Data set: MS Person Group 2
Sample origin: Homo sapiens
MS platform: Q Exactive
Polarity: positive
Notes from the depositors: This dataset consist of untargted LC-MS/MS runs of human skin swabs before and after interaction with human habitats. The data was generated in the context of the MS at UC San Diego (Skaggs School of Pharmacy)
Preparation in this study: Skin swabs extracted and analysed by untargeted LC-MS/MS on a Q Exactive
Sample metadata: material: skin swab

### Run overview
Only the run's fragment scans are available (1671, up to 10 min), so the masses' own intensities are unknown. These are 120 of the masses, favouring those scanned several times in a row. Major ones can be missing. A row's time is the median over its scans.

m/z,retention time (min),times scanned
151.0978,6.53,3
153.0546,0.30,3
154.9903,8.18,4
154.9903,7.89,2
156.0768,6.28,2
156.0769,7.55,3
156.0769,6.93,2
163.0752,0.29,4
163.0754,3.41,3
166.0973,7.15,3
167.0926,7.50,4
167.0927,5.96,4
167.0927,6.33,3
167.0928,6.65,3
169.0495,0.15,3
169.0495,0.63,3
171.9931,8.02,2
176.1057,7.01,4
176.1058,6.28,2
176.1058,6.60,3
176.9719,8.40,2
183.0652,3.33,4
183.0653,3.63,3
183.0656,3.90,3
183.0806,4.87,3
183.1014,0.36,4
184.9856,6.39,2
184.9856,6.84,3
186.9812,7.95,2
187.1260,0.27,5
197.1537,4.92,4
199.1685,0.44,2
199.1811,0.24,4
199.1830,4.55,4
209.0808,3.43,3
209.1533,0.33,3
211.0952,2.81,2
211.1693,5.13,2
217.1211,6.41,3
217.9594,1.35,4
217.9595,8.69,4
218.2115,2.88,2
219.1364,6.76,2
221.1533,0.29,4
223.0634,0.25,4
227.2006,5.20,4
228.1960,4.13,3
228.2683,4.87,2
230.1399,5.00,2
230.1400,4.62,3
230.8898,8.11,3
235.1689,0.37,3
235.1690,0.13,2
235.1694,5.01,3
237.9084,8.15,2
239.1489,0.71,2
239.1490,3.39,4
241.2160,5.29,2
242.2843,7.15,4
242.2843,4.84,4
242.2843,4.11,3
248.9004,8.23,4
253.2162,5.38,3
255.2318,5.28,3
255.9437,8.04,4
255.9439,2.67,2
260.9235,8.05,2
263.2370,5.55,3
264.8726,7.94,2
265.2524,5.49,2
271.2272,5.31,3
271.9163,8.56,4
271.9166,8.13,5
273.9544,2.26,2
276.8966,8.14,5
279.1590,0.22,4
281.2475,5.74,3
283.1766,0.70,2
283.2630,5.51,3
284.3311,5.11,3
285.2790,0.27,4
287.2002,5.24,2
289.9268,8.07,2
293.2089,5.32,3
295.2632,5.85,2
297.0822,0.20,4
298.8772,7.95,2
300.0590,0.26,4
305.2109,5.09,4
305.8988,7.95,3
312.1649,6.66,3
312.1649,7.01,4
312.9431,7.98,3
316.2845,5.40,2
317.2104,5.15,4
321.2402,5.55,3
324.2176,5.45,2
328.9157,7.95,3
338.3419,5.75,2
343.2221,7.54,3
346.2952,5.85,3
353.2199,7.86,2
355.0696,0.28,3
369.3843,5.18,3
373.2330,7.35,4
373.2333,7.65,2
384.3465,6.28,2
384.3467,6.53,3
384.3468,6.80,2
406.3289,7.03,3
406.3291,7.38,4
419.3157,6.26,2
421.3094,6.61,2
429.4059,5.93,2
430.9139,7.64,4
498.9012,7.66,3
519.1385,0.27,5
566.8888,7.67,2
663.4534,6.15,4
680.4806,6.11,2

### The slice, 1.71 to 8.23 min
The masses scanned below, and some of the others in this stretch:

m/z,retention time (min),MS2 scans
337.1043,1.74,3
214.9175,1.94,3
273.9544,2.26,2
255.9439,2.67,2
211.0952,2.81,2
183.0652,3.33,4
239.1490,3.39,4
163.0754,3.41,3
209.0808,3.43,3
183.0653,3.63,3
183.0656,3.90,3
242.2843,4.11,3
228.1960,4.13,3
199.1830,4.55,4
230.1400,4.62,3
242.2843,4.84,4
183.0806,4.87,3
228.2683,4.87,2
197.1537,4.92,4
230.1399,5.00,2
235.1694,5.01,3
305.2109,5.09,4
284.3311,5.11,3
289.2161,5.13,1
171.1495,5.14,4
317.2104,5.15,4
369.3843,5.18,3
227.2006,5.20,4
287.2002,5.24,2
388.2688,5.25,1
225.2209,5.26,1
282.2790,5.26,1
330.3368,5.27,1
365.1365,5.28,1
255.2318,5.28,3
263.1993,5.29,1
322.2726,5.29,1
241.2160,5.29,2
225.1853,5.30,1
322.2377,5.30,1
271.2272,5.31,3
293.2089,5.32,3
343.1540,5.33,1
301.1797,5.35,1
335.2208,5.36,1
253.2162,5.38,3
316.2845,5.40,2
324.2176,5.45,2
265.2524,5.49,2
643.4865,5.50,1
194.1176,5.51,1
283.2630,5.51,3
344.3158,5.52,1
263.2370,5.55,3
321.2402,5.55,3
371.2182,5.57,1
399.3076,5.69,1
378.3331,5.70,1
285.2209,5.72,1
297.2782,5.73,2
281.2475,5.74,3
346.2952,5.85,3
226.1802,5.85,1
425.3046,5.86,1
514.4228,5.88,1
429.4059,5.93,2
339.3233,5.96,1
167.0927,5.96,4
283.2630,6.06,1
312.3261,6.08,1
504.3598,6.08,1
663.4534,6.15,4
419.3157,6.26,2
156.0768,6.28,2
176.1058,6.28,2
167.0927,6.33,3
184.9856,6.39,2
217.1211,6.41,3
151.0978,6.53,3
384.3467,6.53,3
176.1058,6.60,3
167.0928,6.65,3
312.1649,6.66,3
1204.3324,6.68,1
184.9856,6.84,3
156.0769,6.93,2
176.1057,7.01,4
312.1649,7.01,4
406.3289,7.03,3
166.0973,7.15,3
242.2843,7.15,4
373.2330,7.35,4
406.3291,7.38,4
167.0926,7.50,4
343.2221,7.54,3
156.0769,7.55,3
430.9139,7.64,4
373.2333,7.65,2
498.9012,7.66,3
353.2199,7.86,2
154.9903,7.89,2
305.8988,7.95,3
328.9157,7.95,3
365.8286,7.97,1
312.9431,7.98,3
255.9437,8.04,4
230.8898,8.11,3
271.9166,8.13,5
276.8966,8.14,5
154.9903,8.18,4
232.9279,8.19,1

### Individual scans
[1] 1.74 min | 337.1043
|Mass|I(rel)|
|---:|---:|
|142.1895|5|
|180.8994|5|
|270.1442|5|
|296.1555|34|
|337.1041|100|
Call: Ion formula C18H18NaO5+; adduct and structure open. Another ion of the same compound would help confirm this.

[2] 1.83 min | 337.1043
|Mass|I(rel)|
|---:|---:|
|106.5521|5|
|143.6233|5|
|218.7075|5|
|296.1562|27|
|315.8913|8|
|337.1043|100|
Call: Ion formula C18H18NaO5+; adduct and structure open. Another ion of the same compound would help confirm this.

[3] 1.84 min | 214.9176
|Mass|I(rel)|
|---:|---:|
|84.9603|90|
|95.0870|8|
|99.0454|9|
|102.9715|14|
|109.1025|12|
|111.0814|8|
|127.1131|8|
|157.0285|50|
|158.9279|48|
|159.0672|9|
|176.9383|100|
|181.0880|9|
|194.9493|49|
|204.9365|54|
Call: Reads as inorganic or metal-containing ion.

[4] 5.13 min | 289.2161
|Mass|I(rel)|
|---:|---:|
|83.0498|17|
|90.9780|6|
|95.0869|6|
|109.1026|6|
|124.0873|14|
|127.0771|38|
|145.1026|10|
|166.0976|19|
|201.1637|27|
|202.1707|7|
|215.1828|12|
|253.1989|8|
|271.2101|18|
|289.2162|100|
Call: Ion formula C19H29O2+; adduct and structure open.

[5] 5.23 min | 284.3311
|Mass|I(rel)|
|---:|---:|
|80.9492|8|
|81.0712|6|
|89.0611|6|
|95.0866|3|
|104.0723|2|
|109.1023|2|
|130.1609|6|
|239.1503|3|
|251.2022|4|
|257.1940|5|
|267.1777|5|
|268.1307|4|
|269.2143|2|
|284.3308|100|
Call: Ion formula probably C19H42N+.

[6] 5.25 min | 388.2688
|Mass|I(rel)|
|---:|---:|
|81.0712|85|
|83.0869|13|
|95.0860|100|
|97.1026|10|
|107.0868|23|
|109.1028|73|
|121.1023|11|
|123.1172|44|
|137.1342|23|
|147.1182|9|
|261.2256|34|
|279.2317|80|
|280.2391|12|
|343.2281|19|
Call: Ion formula probably C20H38NO6+. This scan alone may not settle the call.

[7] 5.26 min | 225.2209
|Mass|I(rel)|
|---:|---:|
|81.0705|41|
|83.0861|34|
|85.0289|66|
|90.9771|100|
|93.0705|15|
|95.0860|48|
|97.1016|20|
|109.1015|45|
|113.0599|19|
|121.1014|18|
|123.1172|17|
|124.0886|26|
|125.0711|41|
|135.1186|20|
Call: Ion C15H29O+, likely [M+H]+ of C15H28O; structure open.

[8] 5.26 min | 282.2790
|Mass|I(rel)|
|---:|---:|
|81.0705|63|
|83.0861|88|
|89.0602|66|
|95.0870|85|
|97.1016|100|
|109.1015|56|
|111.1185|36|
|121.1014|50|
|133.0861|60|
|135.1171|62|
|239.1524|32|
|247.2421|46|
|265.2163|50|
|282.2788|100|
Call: Ion formula C18H36NO+; adduct and structure open. This scan alone may not settle the call.

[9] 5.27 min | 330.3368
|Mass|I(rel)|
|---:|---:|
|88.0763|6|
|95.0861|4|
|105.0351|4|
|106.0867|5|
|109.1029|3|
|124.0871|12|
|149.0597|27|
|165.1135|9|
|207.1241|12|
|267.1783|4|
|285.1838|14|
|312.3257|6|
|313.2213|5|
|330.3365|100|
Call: Ion formula probably C20H44NO2+. The call may need more than this one scan.

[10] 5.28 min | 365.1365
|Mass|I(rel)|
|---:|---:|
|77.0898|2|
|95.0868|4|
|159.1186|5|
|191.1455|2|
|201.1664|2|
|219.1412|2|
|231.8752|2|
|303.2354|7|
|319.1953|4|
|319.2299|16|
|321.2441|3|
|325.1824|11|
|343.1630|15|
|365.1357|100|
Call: Ion formula probably C20H22NaO5+. This scan alone may not settle the call.

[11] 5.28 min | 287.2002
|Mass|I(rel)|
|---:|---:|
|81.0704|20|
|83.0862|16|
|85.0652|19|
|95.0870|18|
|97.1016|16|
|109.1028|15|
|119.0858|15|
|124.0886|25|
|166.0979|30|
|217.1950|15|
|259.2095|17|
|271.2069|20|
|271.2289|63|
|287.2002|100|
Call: Ion formula C19H27O2+; adduct and structure open. Possibly formed in the source.

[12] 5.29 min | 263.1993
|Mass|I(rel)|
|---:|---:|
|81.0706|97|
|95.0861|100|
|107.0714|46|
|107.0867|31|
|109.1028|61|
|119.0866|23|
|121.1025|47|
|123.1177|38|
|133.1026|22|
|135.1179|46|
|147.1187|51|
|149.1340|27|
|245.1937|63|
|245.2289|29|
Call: Low-mass fragments fit 123.1177 C9H15+, 95.0861 C7H11+, 81.0706 C6H9+.

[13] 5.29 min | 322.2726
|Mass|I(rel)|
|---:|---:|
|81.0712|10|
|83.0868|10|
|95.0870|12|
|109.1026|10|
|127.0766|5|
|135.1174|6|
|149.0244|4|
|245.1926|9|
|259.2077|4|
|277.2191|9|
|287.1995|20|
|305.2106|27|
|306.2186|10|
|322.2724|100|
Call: Ion formula probably C18H37NNaO2+. Another ion of the same compound would help confirm this.

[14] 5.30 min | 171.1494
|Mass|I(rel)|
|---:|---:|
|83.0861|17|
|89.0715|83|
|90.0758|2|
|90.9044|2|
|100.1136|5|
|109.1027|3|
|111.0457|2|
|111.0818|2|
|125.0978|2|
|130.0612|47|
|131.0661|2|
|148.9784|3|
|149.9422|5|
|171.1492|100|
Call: Ion C9H19N2O+, likely [M+H]+ of C9H18N2O; structure open.
Chance of each structure for C9H18N2O [M+H]+:
- 1-Cyclohexyl-3-ethylurea, CCNC(=O)NC1CCCCC1 (0.12)
- not listed (0.88)
Fragment ions:
- 83.0861: C6H11+ (loss of C3H8N2O)
- 89.0715: C3H9N2O+ (loss of C6H10)
- 171.1492: C9H19N2O+ (precursor)

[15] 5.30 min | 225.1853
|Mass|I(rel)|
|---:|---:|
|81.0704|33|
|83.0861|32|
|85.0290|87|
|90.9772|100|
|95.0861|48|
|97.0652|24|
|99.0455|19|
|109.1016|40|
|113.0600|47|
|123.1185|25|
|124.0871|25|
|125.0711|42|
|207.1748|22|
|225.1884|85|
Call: Precursor loses H2O to 207.1748. Low-mass fragments fit 113.0600 C6H9O2+, 109.1016 C8H13+, 97.0652 C6H9O+, 95.0861 C7H11+, 85.0290 C4H5O2+, 83.0861 C6H11+, 81.0704 C6H9+.

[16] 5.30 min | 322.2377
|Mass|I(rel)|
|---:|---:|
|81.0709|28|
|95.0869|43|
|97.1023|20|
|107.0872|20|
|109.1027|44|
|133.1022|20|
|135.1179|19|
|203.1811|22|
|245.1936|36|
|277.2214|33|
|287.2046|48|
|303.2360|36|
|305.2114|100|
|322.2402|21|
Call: Ion formula probably C19H32NO3+. The call may need more than this one scan.

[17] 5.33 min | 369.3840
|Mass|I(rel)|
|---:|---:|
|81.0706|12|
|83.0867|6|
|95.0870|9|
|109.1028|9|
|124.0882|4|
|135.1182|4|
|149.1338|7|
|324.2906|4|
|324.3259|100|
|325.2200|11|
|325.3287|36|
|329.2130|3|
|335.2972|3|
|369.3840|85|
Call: Precursor loses C2H7N to 324.3259. Low-mass fragments fit 81.0706 C6H9+.

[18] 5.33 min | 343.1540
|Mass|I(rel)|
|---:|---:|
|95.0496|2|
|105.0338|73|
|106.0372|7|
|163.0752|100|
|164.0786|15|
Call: [M+H]+ of C20H22O5; best candidate, uncertain: Di(propylene glycol) dibenzoate, CC(COCC(C)OC(=O)c1ccccc1)OC(=O)c1ccccc1. Class: Benzene and substituted derivatives.
Chance of each structure for C20H22O5 [M+H]+:
- Di(propylene glycol) dibenzoate, CC(COCC(C)OC(=O)c1ccccc1)OC(=O)c1ccccc1 (0.61)
- 2-(2-benzoyloxypropoxy)propyl benzoate, CC(COC(=O)c1ccccc1)OCC(C)OC(=O)c1ccccc1 (0.11)
- 3-(3-benzoyloxypropoxy)propyl benzoate, O=C(OCCCOCCCOC(=O)c1ccccc1)c1ccccc1 (0.10)
- 2-(1-benzoyloxypropan-2-yloxy)propyl benzoate, CC(COC(=O)c1ccccc1)OC(C)COC(=O)c1ccccc1 (0.09)
- not listed (0.09)
Fragment ions:
- 105.0338: C7H5O+
- 163.0752: C10H11O2+

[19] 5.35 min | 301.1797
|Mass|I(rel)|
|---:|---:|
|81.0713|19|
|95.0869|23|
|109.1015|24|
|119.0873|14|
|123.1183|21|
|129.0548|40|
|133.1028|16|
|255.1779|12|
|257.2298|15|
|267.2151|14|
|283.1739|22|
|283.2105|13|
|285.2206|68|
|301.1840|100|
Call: Low-mass fragments fit 129.0548 C6H9O3+, 109.1015 C8H13+.

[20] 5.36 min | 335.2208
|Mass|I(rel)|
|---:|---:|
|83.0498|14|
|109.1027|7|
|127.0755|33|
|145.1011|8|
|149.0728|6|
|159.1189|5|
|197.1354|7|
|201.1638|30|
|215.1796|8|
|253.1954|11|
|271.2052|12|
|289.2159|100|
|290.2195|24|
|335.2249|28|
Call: Ion formula probably C20H31O4+. The call may need more than this one scan.
Fragment ions:
- 83.0498: C5H7O+
- 127.0755: C7H11O2+
- 145.1011: C11H13+
- 201.1638: C15H21+
- 215.1796: C16H23+
- 253.1954: C19H25+
- 271.2052: C19H27O+ (loss of CH2O2 + H2O)
- 289.2159: C19H29O2+ (loss of CH2O2)
- 335.2249: C20H31O4+ (precursor)

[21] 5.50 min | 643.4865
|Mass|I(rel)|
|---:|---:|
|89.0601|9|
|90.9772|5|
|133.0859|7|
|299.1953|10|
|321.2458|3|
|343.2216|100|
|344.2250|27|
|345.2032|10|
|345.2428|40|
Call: Low-mass fragments fit 133.0859 C6H13O3+, 89.0601 C4H9O2+.

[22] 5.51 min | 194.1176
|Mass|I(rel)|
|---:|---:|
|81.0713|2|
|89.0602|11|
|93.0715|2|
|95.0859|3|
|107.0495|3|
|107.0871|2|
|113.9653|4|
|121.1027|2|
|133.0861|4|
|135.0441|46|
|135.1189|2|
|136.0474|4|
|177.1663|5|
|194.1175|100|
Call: Ion formula C11H16NO2+; adduct and structure open. This scan alone may not settle the call.
Fragment ions:
- 95.0859: C7H11+ (loss of C4H5NO2)
- 107.0495: C7H7O+ (loss of C4H9NO)
- 135.0441: C8H7O2+ (loss of C3H9N)
- 194.1175: C11H16NO2+ (precursor)

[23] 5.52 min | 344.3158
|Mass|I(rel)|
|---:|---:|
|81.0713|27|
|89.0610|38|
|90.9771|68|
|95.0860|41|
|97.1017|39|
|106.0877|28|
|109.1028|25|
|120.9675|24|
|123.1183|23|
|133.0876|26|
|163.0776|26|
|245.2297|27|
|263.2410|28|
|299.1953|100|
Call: Low-mass fragments fit 97.1017 C7H13+, 95.0860 C7H11+.

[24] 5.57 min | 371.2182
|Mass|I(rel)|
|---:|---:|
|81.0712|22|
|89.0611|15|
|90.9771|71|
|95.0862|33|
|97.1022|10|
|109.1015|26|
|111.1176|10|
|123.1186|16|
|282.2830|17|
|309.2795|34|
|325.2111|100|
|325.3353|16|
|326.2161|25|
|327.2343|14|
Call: Low-mass fragments fit 111.1176 C8H15+, 109.1015 C8H13+, 95.0862 C7H11+.

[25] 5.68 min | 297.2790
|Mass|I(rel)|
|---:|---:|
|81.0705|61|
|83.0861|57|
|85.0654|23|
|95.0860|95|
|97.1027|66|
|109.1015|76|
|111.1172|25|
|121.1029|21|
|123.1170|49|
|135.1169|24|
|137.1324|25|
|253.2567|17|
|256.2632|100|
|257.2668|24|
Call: Low-mass fragments fit 137.1324 C10H17+, 123.1170 C9H15+, 111.1172 C8H15+, 109.1015 C8H13+, 95.0860 C7H11+, 85.0654 C5H9O+, 83.0861 C6H11+, 81.0705 C6H9+.

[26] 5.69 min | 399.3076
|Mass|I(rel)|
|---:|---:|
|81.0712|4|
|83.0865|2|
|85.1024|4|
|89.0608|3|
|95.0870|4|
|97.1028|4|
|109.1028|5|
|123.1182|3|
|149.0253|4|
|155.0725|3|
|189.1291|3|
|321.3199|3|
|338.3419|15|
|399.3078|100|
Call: Ion formula C21H44NaO5+; adduct and structure open. Another ion of the same compound would help confirm this.

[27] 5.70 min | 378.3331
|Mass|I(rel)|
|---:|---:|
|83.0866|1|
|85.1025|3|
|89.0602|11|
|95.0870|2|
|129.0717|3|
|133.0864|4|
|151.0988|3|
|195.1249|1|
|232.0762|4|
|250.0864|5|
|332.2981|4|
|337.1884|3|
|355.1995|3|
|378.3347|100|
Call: Ion formula C22H45NNaO2+; adduct and structure open. Another ion of the same compound would help confirm this.

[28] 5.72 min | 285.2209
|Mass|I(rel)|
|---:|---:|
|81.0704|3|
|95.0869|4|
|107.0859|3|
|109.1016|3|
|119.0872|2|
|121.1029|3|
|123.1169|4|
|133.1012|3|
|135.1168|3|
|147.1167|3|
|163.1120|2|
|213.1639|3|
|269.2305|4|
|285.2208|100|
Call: Ion formula C20H29O+; adduct and structure open.

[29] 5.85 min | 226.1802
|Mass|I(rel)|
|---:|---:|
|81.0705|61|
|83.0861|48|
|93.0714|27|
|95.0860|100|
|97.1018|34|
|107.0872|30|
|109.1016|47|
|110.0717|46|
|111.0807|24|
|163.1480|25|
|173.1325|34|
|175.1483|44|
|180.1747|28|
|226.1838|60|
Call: Precursor loses CH2O2 to 180.1747. Formula candidates: C13H24NO2+ 0.80. The first would be C13H23NO2 as [M+H]+. Assuming C13H24NO2+: fragments: 180.1747 C12H22N+, 173.1325 C13H17+, 163.1480 C12H19+, 111.0807 C7H11O+, 109.1016 C8H13+, 97.1018 C7H13+, 95.0860 C7H11+, 83.0861 C6H11+, 81.0705 C6H9+.

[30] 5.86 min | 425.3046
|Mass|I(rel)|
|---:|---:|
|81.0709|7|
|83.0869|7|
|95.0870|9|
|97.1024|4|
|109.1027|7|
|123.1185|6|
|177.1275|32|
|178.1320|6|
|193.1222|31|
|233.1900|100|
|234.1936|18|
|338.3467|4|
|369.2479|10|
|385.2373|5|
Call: Formula candidates: C28H41O3+ 0.78. Assuming C28H41O3+: assigned product ions: 233.1900 C16H25O+, 193.1222 C12H17O2+, 177.1275 C12H17O+, 81.0709 C6H9+.

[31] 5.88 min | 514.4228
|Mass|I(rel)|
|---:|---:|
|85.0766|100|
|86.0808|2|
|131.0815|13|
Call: Low-mass fragments fit 131.0815 C5H11N2O2+, 85.0766 C4H9N2+.

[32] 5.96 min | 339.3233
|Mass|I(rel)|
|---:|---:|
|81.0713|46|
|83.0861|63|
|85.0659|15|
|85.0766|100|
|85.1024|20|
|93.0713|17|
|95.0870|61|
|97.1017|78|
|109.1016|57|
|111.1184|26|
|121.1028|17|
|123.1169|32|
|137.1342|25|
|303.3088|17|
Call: Low-mass fragments fit 123.1169 C9H15+, 109.1016 C8H13+, 97.1017 C7H13+, 85.0766 C4H9N2+, 83.0861 C6H11+.

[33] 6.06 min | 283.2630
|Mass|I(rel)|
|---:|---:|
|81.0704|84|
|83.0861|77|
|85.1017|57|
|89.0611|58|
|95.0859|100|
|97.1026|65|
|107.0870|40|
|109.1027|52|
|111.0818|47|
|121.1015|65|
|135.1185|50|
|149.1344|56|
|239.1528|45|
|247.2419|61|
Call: Ion formula C18H35O2+; adduct and structure open. This scan alone may not settle the call.

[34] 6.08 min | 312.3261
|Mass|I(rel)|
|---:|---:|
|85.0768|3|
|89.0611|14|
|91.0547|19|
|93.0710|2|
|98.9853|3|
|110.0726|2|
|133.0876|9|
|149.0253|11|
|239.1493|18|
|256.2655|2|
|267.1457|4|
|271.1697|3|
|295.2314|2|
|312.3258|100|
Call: Low-mass fragments fit 91.0547 C7H7+, 85.0768 C4H9N2+.

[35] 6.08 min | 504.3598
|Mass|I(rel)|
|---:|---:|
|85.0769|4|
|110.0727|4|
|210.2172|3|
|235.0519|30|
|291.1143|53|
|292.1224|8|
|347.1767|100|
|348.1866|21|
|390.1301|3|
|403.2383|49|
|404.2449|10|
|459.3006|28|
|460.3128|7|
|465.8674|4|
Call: Formula candidates: C30H51NO3P+ 0.16.

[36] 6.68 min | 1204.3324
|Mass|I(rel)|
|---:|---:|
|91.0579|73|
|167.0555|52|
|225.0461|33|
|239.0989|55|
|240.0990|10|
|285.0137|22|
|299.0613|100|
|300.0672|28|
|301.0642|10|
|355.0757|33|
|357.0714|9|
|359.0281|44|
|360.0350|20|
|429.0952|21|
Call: Reads as siloxane background ion.

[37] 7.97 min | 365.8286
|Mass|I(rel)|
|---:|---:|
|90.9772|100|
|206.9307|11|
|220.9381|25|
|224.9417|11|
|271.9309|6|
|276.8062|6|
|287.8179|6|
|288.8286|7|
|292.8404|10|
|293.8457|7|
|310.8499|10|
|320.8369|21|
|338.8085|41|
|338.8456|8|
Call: Reads as inorganic or metal-containing ion.

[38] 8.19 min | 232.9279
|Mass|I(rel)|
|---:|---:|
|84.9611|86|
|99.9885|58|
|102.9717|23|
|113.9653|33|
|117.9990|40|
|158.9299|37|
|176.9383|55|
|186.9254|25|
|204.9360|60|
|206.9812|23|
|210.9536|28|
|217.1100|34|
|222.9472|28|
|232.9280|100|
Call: Reads as inorganic or metal-containing ion.

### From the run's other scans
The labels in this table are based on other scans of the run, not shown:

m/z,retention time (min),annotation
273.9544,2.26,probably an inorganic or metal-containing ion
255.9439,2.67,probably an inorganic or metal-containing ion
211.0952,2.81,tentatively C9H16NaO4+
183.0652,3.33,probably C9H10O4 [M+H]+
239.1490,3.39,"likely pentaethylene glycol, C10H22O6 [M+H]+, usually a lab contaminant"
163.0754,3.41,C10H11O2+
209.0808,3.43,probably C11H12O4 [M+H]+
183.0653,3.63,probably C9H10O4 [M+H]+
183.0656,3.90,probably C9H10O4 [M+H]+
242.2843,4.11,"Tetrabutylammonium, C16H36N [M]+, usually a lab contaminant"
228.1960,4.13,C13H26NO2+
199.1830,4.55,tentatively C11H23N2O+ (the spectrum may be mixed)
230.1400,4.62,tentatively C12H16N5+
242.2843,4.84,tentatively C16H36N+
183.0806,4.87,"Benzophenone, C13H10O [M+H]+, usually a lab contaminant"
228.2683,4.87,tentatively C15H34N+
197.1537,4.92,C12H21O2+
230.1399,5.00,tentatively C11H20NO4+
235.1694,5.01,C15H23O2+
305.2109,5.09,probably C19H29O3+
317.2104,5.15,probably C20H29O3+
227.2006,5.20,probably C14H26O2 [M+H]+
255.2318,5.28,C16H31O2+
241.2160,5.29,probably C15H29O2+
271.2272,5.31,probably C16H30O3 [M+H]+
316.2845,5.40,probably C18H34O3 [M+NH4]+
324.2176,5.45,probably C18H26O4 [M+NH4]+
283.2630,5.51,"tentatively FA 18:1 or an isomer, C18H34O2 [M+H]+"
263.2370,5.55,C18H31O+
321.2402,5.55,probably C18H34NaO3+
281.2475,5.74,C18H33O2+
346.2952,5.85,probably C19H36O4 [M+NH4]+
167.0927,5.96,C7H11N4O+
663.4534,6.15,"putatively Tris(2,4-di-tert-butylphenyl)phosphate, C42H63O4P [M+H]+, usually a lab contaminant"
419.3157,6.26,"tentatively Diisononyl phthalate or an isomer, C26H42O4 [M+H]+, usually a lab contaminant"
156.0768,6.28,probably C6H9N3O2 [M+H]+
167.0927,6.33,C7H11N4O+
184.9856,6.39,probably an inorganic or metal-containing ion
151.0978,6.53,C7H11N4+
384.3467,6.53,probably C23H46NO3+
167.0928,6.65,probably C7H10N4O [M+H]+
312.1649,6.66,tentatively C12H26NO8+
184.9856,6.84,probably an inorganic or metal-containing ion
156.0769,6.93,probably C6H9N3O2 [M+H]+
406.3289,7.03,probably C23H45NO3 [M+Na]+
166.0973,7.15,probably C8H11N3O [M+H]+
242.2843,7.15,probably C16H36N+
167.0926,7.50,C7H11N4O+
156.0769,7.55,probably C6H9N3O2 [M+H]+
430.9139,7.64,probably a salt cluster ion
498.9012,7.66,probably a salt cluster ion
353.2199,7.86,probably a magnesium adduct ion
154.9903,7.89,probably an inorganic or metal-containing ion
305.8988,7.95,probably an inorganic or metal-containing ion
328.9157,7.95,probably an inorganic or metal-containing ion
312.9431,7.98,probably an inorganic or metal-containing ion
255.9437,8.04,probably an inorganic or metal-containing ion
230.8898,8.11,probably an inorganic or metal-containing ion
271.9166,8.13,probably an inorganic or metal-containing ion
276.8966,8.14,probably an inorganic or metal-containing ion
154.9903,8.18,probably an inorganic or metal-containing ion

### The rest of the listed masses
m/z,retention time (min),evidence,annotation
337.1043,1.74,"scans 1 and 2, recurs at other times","probably C18H18NaO5+ (perhaps background, or a peak's tail)"
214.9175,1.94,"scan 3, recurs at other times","probably an inorganic or metal-containing ion (perhaps background, or a peak's tail)"
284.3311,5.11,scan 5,tentatively C19H42N+
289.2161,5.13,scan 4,probably C19H29O2+
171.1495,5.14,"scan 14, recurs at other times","probably C9H18N2O [M+H]+ (perhaps background, or a peak's tail)"
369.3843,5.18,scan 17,unknown
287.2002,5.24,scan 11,probably C19H27O2+
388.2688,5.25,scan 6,tentatively C20H38NO6+
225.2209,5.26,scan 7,probably C15H28O [M+H]+
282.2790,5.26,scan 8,probably C18H36NO+
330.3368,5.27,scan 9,tentatively C20H44NO2+
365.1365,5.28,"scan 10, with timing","probably [M+Na]+ of the molecule that gives 343.1540 (tentatively Di(propylene glycol) dibenzoate), usually a lab contaminant"
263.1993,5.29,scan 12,unknown
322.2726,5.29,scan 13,tentatively C18H37NNaO2+
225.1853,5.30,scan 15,unknown
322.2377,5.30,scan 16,tentatively C19H32NO3+
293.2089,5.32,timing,probably [M+Na]+ of the molecule that gives 271.2272 (C16H30O3)
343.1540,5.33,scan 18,"tentatively Di(propylene glycol) dibenzoate, C20H22O5 [M+H]+, usually a lab contaminant"
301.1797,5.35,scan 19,unknown
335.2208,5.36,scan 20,tentatively C20H31O4+
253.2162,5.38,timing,probably [M+H-H2O]+ of the molecule that gives 271.2272 (C16H30O3)
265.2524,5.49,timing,probably [M+H-H2O]+ of the molecule that gives 283.2630 (tentatively FA 18:1 or an isomer)
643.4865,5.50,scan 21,unknown
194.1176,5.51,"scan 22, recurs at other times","probably C11H16NO2+ (perhaps background, or a peak's tail)"
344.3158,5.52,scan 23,unknown
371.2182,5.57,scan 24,unknown
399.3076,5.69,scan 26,probably C21H44NaO5+
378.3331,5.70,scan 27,probably C22H45NNaO2+
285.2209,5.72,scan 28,probably C20H29O+
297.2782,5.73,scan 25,unknown
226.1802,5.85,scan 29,unknown
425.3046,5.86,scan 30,unknown
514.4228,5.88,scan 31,unknown
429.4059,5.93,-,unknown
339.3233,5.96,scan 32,unknown
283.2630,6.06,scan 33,probably C18H35O2+
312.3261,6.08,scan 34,unknown
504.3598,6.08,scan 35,unknown
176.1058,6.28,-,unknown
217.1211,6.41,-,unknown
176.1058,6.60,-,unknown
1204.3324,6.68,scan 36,probably a siloxane background ion
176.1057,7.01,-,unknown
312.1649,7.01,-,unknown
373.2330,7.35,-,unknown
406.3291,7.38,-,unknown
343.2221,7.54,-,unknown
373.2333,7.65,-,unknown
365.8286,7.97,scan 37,probably an inorganic or metal-containing ion
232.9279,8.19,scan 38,probably an inorganic or metal-containing ion

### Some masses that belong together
- At 5.31 min, 3 masses probably come from one molecule, C16H30O3: 271.2272 [M+H]+, 293.2089 [M+Na]+ and 253.2162 [M+H-H2O]+.
- At 5.33 min, 2 masses probably come from one molecule, tentatively Di(propylene glycol) dibenzoate (C20H22O5), usually a lab contaminant: 343.1540 [M+H]+ and 365.1365 [M+Na]+.
- At 5.51 min, 2 masses probably come from one molecule, tentatively FA 18:1 or an isomer (C18H34O2): 283.2630 [M+H]+ and 265.2524 [M+H-H2O]+.